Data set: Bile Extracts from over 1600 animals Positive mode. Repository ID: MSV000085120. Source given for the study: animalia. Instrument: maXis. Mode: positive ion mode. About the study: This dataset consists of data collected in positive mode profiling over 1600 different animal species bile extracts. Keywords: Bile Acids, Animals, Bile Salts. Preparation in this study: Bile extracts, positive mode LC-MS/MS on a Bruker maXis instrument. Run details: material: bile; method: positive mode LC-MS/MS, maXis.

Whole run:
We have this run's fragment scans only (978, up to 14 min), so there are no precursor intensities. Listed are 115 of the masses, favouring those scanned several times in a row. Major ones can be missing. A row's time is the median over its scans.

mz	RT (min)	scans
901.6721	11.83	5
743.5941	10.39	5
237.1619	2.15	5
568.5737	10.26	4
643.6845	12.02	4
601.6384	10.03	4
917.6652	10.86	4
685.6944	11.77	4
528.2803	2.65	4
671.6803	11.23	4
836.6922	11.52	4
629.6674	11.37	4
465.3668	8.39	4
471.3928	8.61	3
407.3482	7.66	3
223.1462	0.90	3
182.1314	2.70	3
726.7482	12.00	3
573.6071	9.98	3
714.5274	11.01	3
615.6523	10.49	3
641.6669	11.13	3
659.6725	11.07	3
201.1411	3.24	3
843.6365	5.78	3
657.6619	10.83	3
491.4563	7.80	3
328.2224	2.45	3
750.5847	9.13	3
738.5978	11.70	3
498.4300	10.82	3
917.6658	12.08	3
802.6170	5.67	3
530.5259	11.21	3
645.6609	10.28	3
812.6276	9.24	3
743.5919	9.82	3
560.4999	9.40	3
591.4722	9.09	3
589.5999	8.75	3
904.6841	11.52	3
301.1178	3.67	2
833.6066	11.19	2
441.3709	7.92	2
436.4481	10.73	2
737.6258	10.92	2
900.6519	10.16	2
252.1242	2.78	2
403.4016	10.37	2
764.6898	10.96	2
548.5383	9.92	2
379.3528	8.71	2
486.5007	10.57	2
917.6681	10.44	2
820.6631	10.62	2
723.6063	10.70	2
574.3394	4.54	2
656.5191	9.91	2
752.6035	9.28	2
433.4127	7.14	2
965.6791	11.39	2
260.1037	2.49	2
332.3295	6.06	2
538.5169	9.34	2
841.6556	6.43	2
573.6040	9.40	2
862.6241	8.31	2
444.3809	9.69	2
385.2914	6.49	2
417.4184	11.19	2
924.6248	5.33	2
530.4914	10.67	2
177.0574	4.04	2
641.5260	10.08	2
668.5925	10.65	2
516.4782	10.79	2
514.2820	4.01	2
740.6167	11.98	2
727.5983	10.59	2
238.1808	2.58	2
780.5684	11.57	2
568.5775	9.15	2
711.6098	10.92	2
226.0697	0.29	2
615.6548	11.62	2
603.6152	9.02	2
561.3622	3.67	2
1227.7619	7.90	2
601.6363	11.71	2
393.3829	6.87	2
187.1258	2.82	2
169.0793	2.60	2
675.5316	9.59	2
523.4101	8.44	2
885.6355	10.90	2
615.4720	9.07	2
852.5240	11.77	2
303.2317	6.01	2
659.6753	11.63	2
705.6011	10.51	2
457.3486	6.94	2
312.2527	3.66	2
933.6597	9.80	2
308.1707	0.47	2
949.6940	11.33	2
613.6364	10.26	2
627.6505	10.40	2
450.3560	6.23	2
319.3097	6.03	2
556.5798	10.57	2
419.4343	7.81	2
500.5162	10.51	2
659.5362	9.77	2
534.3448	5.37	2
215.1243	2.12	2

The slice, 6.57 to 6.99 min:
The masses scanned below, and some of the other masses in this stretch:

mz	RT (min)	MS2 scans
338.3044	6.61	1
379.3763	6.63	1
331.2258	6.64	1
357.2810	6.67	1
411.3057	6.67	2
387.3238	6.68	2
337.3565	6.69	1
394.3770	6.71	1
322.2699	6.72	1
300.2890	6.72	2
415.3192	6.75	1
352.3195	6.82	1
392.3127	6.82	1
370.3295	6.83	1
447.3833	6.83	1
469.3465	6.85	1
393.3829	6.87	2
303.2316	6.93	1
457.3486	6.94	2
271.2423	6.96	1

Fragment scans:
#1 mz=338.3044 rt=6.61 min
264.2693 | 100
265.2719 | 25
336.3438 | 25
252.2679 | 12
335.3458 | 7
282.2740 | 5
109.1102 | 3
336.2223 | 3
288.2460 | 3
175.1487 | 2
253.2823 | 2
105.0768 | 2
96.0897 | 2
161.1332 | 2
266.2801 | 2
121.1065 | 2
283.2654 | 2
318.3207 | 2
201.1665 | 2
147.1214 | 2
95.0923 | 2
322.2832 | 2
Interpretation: Ion formula probably C21H40NO2+. Class: Sphingolipids.
Peaks: 252.2679 = C17H34N+ | 264.2693 = C18H34N+

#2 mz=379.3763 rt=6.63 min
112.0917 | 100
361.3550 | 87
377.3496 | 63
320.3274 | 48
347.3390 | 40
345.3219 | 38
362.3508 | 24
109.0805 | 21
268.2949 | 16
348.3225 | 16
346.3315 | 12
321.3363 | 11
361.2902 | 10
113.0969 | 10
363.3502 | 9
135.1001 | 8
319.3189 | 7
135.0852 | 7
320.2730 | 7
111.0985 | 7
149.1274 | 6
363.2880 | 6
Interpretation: Mass differences fit NH3 to 362.3508. Small ions: 149.1274 C6H17N2O2+. No confident formula. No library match.

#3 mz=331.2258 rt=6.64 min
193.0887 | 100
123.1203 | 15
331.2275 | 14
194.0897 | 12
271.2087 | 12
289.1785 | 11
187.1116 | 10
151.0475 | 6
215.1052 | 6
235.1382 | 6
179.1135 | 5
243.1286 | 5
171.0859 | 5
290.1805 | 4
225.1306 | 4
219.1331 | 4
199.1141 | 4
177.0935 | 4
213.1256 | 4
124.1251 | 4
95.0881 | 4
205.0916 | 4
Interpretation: Ion formula probably C21H31O3+. Some main peaks are unassigned, so the spectrum may be mixed.

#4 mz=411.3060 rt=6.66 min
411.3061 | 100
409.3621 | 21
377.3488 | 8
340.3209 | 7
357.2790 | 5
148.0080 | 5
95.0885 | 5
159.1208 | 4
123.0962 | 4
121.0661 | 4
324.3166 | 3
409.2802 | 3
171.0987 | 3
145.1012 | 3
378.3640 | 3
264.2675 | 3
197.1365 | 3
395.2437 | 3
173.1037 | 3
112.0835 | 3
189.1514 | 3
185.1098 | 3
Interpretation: Small ions: 145.1012 C11H13+, 121.0661 C8H9O+. No confident formula. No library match.

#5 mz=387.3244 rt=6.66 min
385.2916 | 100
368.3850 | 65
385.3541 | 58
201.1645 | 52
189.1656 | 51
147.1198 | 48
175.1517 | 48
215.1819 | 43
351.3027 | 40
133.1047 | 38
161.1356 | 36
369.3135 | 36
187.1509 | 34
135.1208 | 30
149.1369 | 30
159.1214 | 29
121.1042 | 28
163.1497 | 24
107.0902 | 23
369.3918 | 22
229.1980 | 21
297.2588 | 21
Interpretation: Ion formula probably C26H43O2+. Some main peaks are unassigned, so the spectrum may be mixed.

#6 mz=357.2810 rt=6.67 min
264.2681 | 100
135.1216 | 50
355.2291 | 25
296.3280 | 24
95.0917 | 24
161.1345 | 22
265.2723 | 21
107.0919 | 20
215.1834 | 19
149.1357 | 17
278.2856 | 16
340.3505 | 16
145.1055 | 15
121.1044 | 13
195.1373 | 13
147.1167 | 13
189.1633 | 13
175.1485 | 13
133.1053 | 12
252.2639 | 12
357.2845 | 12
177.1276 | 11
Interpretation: Small ions: 147.1167 C11H15+. No confident formula. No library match.

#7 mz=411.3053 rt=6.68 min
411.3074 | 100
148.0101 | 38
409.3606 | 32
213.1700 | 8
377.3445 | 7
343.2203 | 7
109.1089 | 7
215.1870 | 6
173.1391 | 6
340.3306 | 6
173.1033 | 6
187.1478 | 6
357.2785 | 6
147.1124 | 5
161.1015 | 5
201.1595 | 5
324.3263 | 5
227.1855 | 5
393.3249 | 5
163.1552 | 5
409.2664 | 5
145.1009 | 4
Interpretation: Small ions: 173.1391 C7H17N4O+, 163.1552 C6H19N4O+, 147.1124 C6H15N2O2+, 145.1009 C11H13+. No confident formula. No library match.

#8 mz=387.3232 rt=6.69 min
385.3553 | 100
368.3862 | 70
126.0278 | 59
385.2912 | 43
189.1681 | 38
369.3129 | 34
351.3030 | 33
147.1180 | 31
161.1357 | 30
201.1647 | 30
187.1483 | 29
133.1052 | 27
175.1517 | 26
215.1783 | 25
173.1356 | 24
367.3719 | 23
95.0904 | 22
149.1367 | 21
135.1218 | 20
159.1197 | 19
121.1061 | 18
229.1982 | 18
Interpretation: Ion formula probably C26H43O2+. Some main peaks are unassigned, so the spectrum may be mixed.

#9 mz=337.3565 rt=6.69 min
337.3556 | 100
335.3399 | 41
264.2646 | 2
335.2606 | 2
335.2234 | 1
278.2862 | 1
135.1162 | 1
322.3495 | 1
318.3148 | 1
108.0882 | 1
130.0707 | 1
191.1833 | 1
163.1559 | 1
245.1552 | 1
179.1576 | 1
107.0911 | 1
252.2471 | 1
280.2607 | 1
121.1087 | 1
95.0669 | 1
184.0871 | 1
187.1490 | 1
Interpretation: Ion formula probably C22H45N2+.

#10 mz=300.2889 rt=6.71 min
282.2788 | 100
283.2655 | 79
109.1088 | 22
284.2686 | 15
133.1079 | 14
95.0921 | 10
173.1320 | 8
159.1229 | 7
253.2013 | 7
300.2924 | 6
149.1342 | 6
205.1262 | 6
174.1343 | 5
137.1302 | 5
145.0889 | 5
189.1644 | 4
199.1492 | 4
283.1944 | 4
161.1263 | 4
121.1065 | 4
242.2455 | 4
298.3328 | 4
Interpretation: C18H38NO2+; most likely C18H37NO2 as [M+H]+. No structure assigned.
Peaks: 282.2788 = C18H36NO+ | 283.2655 = C18H35O2+ | 300.2924 = C18H38NO2+ (precursor)

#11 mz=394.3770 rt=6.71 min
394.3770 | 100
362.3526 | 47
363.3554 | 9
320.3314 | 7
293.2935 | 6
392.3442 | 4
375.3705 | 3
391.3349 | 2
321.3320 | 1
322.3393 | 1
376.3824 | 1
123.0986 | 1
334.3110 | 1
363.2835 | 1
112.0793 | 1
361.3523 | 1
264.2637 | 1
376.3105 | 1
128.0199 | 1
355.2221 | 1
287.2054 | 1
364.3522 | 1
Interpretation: Mass differences fit CH4O to 362.3526. Candidate ion formulas, none certain: C24H48N3O+, score 0.15. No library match.

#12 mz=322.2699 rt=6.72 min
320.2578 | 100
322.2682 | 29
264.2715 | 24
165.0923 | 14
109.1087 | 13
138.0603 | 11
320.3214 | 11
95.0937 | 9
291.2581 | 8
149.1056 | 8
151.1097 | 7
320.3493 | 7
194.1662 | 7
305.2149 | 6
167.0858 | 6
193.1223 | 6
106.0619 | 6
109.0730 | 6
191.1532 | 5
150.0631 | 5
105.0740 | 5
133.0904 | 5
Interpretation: Appears at about the same time as scan 10, and the two masses fit one molecule, C18H37NO2, as [M+H]+ there and [M+Na]+ here. So this ion is probably C18H37NNaO2+.

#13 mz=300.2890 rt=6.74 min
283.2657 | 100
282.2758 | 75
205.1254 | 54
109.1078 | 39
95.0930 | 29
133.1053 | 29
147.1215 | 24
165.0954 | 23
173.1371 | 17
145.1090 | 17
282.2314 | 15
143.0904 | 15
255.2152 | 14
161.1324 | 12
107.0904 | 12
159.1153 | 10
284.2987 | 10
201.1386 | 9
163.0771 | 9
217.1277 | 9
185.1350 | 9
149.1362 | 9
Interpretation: Composition C18H38NO2+; not identified further. Some main peaks are unassigned, so the spectrum may be mixed.

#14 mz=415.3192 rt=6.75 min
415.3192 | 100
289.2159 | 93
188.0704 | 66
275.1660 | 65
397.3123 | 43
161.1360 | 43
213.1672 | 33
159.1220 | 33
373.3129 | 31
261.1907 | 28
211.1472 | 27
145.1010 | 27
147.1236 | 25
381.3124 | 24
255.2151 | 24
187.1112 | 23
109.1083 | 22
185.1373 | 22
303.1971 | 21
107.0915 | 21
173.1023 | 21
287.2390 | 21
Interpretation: Composition C27H43O3+; not identified further. Some main peaks are unassigned, so the spectrum may be mixed.

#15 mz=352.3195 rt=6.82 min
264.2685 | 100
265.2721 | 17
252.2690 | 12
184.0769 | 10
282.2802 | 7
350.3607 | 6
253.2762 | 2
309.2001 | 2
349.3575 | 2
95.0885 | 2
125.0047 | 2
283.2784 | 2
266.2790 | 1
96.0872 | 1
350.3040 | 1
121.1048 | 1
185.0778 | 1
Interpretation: Probably Cer 22:1;O2, C22H43NO3, as [M+H-H2O]+.
Peaks: 252.2690 = C17H34N+ | 264.2685 = C18H34N+ | 282.2802 = C18H36NO+

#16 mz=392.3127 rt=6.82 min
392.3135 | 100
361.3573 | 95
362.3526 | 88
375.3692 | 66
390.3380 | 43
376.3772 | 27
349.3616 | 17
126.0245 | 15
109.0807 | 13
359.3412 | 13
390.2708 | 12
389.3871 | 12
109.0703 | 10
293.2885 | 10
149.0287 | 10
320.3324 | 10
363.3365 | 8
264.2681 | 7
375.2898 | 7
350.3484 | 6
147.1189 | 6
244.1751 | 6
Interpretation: Ion formula probably C22H43NNaO3+. Some main peaks are unassigned, so the spectrum may be mixed.

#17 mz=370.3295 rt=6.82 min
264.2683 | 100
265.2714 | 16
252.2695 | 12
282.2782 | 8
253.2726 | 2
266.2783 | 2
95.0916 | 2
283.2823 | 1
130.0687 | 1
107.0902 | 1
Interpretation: A weak lead: Cer 22:1;O2, C22H43NO3, [M+H]+.
Peaks: 252.2695 = C17H34N+ | 264.2683 = C18H34N+ | 282.2782 = C18H36NO+

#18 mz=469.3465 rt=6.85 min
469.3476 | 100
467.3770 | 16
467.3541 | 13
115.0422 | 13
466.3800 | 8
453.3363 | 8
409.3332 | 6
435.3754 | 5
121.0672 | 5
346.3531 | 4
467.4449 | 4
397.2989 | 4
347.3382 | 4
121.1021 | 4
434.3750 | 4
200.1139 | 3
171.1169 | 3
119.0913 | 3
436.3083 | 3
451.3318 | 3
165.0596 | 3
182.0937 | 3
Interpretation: Small ions: 171.1169 C13H15+, 121.1021 C9H13+. No confident formula. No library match.

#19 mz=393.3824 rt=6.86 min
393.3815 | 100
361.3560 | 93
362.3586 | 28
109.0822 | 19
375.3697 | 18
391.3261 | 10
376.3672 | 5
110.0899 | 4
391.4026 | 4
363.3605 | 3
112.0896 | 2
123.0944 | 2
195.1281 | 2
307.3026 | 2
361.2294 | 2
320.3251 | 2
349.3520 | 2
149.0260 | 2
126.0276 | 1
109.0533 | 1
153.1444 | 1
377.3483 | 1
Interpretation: Ion formula probably C25H49N2O+.
Peaks: 361.3560 = C24H45N2+ | 393.3815 = C25H49N2O+ (precursor)

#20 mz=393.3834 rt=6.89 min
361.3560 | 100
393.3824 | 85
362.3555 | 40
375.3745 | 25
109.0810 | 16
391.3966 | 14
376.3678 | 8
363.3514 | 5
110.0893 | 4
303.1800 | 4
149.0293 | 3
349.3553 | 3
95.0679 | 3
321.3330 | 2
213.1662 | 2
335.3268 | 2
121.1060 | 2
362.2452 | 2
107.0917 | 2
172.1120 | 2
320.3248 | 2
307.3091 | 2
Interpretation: Ion formula probably C25H49N2O+.
Peaks: 361.3560 = C24H45N2+ | 375.3745 = C25H47N2+ | 393.3824 = C25H49N2O+ (precursor)

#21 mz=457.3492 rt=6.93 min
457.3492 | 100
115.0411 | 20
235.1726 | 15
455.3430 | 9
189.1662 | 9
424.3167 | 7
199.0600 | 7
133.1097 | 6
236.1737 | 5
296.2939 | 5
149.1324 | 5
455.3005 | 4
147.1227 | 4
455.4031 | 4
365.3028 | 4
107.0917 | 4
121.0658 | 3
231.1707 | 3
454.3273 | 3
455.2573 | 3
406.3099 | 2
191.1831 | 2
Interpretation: Small ions: 149.1324 C11H17+, 121.0658 C8H9O+. No confident formula. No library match.

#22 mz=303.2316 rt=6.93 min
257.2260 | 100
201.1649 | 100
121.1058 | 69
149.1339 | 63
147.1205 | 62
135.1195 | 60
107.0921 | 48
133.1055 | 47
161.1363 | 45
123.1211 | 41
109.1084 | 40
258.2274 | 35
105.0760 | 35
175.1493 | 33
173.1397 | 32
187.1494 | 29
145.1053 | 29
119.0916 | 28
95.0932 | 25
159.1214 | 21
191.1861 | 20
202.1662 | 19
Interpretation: Composition C20H31O2+; not identified further. Some main peaks are unassigned, so the spectrum may be mixed.

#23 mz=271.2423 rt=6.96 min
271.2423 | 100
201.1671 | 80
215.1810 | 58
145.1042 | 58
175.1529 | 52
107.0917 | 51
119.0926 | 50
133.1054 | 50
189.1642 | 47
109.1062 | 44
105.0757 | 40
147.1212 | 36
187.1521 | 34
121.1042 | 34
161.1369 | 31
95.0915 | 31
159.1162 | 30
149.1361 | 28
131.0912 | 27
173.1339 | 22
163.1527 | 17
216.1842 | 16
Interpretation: Ion formula probably C20H31+. This spectrum alone may not be enough to confirm it. Some main peaks are unassigned, so the spectrum may be mixed.

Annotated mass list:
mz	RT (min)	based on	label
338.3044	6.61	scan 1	tentatively C21H40NO2+
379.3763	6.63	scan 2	unlabelled
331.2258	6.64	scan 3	tentatively C21H31O3+ (the spectrum may be mixed)
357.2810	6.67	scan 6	unlabelled
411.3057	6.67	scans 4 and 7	unlabelled
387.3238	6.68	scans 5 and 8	tentatively C26H43O2+ (the spectrum may be mixed)
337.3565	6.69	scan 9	tentatively C22H45N2+
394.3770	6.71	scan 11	unlabelled
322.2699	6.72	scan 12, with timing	probably [M+Na]+ of the molecule that gives 300.2890 (C18H37NO2)
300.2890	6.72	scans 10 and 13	probably C18H37NO2 [M+H]+
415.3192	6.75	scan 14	probably C27H43O3+ (the spectrum may be mixed)
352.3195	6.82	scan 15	likely Cer 22:1;O2, C22H43NO3 [M+H-H2O]+
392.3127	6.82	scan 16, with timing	probably [M+Na]+ of the molecule that gives 370.3295 (tentatively Cer 22:1;O2)
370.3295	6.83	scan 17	tentatively Cer 22:1;O2, C22H43NO3 [M+H]+
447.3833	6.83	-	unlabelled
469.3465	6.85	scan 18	unlabelled
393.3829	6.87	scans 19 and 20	tentatively C25H49N2O+
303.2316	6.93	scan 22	probably C20H31O2+ (the spectrum may be mixed)
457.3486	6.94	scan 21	unlabelled
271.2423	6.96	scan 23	tentatively C20H31+ (the spectrum may be mixed)

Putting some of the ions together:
- At 6.72 min, 2 masses probably come from one molecule, C18H37NO2: 300.2890 [M+H]+ and 322.2699 [M+Na]+.
- At 6.83 min, 2 masses probably come from one molecule, tentatively Cer 22:1;O2 (C22H43NO3): 370.3295 [M+H]+ and 392.3127 [M+Na]+.